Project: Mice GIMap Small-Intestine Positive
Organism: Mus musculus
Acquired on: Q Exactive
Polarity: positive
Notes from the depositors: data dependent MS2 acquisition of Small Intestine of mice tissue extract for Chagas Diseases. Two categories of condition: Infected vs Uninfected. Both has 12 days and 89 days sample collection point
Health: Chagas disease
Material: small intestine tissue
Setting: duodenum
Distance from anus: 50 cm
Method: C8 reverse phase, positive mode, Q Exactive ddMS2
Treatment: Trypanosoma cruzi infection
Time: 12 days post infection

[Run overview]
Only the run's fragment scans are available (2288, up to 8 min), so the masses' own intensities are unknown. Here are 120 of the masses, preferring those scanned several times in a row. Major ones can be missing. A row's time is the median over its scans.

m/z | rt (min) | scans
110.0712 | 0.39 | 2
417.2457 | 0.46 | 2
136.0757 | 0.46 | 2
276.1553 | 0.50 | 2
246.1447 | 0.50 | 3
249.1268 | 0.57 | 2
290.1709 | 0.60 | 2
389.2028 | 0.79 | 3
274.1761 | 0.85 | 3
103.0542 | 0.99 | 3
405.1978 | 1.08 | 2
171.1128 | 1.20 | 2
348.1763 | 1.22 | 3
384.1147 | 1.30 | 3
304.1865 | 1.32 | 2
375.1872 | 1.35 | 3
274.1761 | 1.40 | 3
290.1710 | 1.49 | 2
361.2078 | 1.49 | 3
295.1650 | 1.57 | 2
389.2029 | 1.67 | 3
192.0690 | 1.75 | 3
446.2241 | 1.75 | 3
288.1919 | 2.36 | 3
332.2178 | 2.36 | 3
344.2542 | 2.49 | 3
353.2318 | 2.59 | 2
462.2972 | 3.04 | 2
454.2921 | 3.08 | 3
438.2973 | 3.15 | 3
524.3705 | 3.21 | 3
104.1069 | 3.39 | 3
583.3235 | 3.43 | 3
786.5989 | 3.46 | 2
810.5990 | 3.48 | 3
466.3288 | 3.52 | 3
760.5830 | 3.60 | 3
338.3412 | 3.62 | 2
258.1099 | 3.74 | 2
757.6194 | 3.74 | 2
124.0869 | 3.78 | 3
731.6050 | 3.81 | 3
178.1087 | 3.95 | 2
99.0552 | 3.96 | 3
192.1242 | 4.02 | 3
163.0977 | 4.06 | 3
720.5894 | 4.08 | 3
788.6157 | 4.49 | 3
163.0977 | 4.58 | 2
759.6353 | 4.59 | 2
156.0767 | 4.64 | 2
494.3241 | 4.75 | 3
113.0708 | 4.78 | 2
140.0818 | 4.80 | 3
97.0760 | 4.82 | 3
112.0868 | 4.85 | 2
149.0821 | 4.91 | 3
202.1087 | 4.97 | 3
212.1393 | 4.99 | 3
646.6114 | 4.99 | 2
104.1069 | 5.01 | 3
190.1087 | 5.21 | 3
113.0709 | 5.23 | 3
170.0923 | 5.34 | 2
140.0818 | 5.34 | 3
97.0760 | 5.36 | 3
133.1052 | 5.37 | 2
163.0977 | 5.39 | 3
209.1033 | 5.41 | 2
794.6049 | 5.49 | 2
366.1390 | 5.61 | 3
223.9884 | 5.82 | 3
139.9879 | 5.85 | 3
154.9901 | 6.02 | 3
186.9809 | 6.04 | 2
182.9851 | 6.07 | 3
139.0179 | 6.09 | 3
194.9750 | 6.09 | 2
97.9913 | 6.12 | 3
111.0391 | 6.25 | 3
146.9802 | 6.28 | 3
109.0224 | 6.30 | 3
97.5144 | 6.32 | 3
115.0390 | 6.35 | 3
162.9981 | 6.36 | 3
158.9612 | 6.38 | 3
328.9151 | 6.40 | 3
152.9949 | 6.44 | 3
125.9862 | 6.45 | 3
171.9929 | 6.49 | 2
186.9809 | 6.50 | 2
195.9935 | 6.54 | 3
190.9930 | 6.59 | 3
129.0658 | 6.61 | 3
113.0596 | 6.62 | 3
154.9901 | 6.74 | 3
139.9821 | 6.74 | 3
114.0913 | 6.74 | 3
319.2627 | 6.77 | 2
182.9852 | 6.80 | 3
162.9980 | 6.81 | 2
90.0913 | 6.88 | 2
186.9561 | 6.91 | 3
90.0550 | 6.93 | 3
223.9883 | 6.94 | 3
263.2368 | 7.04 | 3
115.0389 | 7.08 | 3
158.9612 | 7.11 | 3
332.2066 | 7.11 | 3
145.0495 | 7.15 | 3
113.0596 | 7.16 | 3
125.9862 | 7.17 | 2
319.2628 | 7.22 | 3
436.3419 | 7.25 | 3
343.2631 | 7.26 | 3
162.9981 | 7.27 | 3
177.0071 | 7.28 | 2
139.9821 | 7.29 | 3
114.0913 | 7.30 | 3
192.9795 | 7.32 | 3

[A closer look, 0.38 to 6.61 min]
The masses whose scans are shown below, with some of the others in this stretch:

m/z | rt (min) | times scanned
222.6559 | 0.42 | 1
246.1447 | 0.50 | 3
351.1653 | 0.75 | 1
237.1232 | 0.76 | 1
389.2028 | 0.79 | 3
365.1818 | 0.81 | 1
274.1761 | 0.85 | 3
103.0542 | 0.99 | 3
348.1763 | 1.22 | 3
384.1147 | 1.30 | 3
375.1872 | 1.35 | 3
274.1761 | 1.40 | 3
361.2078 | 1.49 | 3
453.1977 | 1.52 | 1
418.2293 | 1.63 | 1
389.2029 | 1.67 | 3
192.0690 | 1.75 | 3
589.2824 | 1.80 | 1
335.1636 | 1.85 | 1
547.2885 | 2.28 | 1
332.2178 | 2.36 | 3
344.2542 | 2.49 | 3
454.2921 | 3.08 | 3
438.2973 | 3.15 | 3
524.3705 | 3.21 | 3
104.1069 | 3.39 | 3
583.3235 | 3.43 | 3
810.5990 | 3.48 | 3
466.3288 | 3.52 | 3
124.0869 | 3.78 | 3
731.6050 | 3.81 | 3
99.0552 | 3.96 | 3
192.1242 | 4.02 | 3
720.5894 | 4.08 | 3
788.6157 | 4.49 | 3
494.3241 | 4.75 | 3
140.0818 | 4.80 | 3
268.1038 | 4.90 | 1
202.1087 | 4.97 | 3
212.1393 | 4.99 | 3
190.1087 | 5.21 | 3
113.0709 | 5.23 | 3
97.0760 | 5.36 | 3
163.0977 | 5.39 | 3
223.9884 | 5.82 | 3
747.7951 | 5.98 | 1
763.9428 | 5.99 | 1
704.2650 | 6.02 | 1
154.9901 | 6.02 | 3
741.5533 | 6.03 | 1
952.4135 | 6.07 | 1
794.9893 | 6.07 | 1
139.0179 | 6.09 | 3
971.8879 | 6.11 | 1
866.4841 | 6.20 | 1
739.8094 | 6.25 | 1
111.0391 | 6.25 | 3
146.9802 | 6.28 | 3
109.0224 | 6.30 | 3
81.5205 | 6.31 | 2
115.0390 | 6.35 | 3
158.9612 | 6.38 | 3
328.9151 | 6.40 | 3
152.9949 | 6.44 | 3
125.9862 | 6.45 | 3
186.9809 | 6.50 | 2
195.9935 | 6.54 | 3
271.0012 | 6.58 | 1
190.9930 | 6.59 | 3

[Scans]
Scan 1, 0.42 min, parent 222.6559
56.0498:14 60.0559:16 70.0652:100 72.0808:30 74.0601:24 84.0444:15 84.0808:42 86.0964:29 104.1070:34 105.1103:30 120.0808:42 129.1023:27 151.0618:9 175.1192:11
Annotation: Unassigned.

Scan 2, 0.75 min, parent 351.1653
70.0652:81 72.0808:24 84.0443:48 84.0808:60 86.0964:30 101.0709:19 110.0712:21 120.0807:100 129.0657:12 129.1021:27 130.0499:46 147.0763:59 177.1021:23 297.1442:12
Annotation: Assigned ions: 147.0763 C5H11N2O3+, 130.0499 C5H8NO3+, 120.0807 C8H10N+, 84.0808 C5H10N+, 84.0443 C4H6NO+, 70.0652 C4H8N+. Ion formula probably C16H23N4O5+. (p = 0.58).
Possible structures for C16H22N4O5 [M+H]+ (probability): Gly-Phe-Gln, NCC(=O)NC(Cc1ccccc1)C(=O)NC(CCC(N)=O)C(=O)O 0.18; other 0.82

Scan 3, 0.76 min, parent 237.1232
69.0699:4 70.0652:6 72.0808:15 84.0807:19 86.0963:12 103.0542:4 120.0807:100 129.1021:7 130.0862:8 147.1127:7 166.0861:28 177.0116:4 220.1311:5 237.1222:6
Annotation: Assigned ions: 166.0861 C9H12NO2+, 120.0807 C8H10N+. Likely formula C12H16N2O3 ([M+H]+, ion C12H17N2O3+). (p = 0.95). Likely class: Carboxylic acids and derivatives.
Possible structures for C12H16N2O3 [M+H]+ (probability): Ala-phe, CC(N)C(=O)NC(Cc1ccccc1)C(=O)O 0.26; beta-Ala-Phe, NCCC(=O)NC(Cc1ccccc1)C(=O)O 0.05; 2-[[2-(methylamino)acetyl]amino]-3-phenylpropanoic acid, CNCC(=O)NC(Cc1ccccc1)C(=O)O (in silico) 0.03; other 0.66

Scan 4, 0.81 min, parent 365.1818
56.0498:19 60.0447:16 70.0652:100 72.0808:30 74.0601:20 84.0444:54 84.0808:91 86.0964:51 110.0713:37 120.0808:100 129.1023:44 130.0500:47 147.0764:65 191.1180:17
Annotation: Fragments with one fitting formula: 147.0764 C5H11N2O3+, 120.0808 C8H10N+, 84.0808 C5H10N+, 84.0444 C4H6NO+, 70.0652 C4H8N+. Commonly read as 120.0808 (phenylalanine immonium), 84.0808 (lysine or pipecolate immonium), 84.0444 (glutamate or glutamine fragment), though other structures fit. Ranked ion formulas (unconfirmed): C17H25N4O5+ 0.48.

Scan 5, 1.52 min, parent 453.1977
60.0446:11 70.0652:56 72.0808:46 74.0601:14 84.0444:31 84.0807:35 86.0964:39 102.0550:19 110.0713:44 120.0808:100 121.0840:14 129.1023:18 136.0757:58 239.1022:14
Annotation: Ranked ion formulas (unconfirmed): C20H29N4O8+ 0.75. Top candidate: [M+H]+ of C20H28N4O8. If C20H29N4O8+: peaks explained: 136.0757 C8H10NO+, 120.0808 C8H10N+, 72.0808 C4H10N+, 70.0652 C4H8N+.

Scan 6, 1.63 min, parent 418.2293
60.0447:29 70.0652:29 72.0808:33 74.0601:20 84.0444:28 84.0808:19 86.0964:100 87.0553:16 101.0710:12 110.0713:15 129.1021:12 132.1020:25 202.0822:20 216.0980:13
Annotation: Assigned product ions: 86.0964 C5H12N+, 72.0808 C4H10N+. Likely formula C17H31N5O7 ([M+H]+, ion C17H32N5O7+). (p = 0.71)

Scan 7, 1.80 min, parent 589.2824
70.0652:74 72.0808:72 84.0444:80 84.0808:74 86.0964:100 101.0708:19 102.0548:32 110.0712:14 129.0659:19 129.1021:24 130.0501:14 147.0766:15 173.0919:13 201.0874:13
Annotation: Ion formula probably C24H41N6O11+. The call may need more than this one scan. (p = 0.56)

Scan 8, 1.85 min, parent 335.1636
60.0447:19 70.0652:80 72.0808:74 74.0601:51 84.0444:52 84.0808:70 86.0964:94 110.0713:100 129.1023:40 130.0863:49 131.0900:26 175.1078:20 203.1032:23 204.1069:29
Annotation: Fragments with one fitting formula: 110.0713 C5H8N3+, 86.0964 C5H12N+, 84.0808 C5H10N+, 72.0808 C4H10N+, 70.0652 C4H8N+. Commonly read as 110.0713 (histidine immonium), 86.0964 (leucine or isoleucine immonium), 84.0808 (lysine or pipecolate immonium), though other structures fit.

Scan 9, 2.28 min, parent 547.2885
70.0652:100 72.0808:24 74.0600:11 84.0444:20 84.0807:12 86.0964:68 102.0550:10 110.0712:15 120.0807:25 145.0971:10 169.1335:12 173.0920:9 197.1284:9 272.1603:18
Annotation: Assigned product ions: 120.0807 C8H10N+, 86.0964 C5H12N+, 70.0652 C4H8N+. Ion formula probably C26H39N6O7+. (p = 0.59).
Possible structures for C26H38N6O7 [M+H]+ (probability): CC(NC(=O)C1CCCN1C(=O)C(NC(=O)C(CC(N)=O)NC(=O)C(N)Cc1ccccc1)C(C)C)C(=O)O (in silico) 0.12; other 0.88

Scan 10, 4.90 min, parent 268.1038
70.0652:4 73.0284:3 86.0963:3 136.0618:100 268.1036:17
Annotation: Mass differences fit C5H8O4 to 136.0618. [M+H]+ of C10H13N5O4; a weak lead is Adenosine, Nc1ncnc2c1ncn2C1OC(CO)C(O)C1O or something close to it. (p = 0.59).
Possible structures for C10H13N5O4 [M+H]+ (probability): Adenosine, Nc1ncnc2c1ncn2C1OC(CO)C(O)C1O 0.30; other 0.70

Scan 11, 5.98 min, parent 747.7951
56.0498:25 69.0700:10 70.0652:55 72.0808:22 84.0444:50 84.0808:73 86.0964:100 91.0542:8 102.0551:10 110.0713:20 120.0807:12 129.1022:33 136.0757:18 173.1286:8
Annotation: Fragments with one fitting formula: 129.1022 C6H13N2O+, 86.0964 C5H12N+, 84.0808 C5H10N+, 84.0444 C4H6NO+, 70.0652 C4H8N+. Commonly read as 86.0964 (leucine or isoleucine immonium), 84.0808 (lysine or pipecolate immonium), 84.0444 (glutamate or glutamine fragment), though other structures fit.

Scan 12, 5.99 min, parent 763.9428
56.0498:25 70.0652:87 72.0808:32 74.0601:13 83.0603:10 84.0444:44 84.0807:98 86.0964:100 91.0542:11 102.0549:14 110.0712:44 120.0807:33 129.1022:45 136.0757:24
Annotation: Fragments with one fitting formula: 129.1022 C6H13N2O+, 86.0964 C5H12N+, 84.0807 C5H10N+, 84.0444 C4H6NO+, 70.0652 C4H8N+. Commonly read as 86.0964 (leucine or isoleucine immonium), 84.0807 (lysine or pipecolate immonium), 84.0444 (glutamate or glutamine fragment), though other structures fit.

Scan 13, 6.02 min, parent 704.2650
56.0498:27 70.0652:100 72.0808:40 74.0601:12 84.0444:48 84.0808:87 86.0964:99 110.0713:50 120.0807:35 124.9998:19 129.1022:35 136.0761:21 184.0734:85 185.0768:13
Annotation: Fragments with one fitting formula: 110.0713 C5H8N3+, 86.0964 C5H12N+, 84.0808 C5H10N+, 84.0444 C4H6NO+, 70.0652 C4H8N+. Commonly read as 110.0713 (histidine immonium), 84.0808 (lysine or pipecolate immonium), 84.0444 (glutamate or glutamine fragment), though other structures fit.

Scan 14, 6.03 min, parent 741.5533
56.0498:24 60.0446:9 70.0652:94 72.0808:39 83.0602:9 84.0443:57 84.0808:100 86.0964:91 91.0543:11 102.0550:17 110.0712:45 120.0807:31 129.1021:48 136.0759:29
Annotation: Ranked ion formulas (unconfirmed): C41H78N2O7P+ 0.51. Top candidate: [M+H]+ of C41H77N2O7P. If C41H78N2O7P+: peaks explained: 86.0964 C5H12N+, 84.0808 C5H10N+, 84.0443 C4H6NO+, 70.0652 C4H8N+.

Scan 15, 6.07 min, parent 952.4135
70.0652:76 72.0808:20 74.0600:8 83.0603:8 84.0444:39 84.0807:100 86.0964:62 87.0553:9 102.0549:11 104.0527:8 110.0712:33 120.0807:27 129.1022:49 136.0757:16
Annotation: Fragments with one fitting formula: 129.1022 C6H13N2O+, 86.0964 C5H12N+, 84.0807 C5H10N+, 84.0444 C4H6NO+, 70.0652 C4H8N+. Commonly read as 86.0964 (leucine or isoleucine immonium), 84.0807 (lysine or pipecolate immonium), 84.0444 (glutamate or glutamine fragment), though other structures fit.

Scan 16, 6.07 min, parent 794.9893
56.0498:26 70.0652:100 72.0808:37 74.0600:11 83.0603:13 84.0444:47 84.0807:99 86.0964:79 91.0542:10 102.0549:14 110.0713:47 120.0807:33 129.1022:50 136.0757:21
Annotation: Fragments with one fitting formula: 129.1022 C6H13N2O+, 110.0713 C5H8N3+, 86.0964 C5H12N+, 84.0807 C5H10N+, 70.0652 C4H8N+. Commonly read as 110.0713 (histidine immonium), 86.0964 (leucine or isoleucine immonium), 84.0807 (lysine or pipecolate immonium), though other structures fit.

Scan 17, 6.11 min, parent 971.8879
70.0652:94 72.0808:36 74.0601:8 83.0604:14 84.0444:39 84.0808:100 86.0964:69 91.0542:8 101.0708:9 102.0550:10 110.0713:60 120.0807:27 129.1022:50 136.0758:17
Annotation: Fragments with one fitting formula: 129.1022 C6H13N2O+, 110.0713 C5H8N3+, 86.0964 C5H12N+, 84.0808 C5H10N+, 70.0652 C4H8N+. Commonly read as 110.0713 (histidine immonium), 86.0964 (leucine or isoleucine immonium), 84.0808 (lysine or pipecolate immonium), though other structures fit.

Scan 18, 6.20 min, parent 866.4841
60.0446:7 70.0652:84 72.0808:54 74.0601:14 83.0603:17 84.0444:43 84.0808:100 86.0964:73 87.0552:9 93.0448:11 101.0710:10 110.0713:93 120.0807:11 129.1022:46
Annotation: Fragments with one fitting formula: 110.0713 C5H8N3+, 86.0964 C5H12N+, 84.0808 C5H10N+, 72.0808 C4H10N+, 70.0652 C4H8N+. Commonly read as 110.0713 (histidine immonium), 86.0964 (leucine or isoleucine immonium), 84.0808 (lysine or pipecolate immonium), though other structures fit.

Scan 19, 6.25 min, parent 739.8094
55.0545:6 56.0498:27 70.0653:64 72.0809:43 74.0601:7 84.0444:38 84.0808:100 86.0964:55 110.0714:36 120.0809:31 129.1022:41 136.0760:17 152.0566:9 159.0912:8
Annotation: Fragments with one fitting formula: 129.1022 C6H13N2O+, 86.0964 C5H12N+, 84.0808 C5H10N+, 72.0809 C4H10N+, 70.0653 C4H8N+. Commonly read as 86.0964 (leucine or isoleucine immonium), 84.0808 (lysine or pipecolate immonium), 70.0653 (proline immonium), though other structures fit.

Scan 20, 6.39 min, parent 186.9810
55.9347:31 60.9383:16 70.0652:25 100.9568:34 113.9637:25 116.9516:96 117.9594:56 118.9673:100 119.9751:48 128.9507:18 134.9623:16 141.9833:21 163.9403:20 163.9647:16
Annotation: Likely inorganic or metal-containing ion. (p = 0.80)

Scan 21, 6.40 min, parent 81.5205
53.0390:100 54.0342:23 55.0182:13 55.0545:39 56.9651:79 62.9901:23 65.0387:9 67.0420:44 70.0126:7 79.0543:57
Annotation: Not annotated.

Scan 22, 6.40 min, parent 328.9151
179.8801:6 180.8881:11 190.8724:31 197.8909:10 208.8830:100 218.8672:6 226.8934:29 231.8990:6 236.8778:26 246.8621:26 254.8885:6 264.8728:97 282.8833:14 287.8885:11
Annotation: Likely inorganic or metal-containing ion. (p = 0.80)

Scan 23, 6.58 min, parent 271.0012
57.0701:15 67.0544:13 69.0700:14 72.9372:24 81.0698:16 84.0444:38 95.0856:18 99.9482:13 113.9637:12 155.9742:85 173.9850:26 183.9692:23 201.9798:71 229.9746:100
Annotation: Likely inorganic or metal-containing ion. (p = 0.80)

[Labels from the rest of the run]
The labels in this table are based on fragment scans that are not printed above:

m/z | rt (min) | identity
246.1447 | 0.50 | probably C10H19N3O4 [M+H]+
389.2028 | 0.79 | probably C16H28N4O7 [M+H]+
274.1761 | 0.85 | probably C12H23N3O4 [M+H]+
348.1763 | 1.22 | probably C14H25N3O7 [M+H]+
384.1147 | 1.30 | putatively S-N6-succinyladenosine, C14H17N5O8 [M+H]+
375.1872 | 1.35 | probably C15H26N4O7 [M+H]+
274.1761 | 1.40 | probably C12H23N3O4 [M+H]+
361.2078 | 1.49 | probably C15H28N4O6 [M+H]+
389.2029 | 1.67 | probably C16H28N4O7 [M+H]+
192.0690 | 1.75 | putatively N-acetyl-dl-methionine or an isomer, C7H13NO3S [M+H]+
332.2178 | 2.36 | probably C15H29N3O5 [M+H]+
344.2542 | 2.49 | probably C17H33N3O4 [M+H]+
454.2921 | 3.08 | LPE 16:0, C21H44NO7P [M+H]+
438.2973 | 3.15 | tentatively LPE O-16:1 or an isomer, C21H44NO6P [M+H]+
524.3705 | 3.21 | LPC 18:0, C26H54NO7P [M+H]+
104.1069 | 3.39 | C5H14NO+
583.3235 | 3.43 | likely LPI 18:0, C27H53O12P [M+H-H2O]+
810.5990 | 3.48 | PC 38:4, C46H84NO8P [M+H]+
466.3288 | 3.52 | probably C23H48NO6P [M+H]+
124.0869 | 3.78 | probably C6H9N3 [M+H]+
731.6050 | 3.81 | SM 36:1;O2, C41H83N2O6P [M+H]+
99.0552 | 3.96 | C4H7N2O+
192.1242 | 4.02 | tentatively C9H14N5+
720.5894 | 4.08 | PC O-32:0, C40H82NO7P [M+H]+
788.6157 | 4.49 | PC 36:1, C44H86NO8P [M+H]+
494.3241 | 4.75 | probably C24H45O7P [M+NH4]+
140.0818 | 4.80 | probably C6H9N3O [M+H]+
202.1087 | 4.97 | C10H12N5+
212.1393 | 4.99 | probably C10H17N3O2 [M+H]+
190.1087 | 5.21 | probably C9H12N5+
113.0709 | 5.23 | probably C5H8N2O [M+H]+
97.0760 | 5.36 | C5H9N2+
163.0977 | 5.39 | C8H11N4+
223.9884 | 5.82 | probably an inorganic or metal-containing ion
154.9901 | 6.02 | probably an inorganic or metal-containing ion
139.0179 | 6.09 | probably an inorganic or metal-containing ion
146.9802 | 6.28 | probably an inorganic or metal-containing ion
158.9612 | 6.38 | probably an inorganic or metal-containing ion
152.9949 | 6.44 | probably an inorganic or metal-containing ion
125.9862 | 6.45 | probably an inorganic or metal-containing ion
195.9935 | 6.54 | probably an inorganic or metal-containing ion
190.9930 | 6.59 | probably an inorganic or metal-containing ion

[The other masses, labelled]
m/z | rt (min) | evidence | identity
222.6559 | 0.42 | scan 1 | unknown
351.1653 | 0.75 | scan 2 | tentatively C16H23N4O5+
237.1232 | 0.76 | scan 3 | probably C12H16N2O3 [M+H]+
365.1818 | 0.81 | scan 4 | unknown
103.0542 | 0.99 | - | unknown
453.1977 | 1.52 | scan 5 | unknown
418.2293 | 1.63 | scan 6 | probably C17H31N5O7 [M+H]+
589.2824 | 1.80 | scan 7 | tentatively C24H41N6O11+
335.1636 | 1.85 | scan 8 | unknown
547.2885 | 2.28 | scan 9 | tentatively C26H39N6O7+
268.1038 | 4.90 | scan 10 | tentatively Adenosine or an isomer, C10H13N5O4 [M+H]+
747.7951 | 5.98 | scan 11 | unknown
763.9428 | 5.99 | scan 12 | unknown
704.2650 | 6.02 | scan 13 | unknown
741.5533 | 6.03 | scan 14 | unknown
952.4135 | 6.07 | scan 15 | unknown
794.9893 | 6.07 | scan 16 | unknown
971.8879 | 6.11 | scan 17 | unknown
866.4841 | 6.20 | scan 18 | unknown
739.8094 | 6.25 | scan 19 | unknown
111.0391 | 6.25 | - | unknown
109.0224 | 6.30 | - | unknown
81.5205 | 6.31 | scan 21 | unknown
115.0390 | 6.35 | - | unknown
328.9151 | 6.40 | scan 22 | probably an inorganic or metal-containing ion
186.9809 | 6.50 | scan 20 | probably an inorganic or metal-containing ion
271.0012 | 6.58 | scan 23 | probably an inorganic or metal-containing ion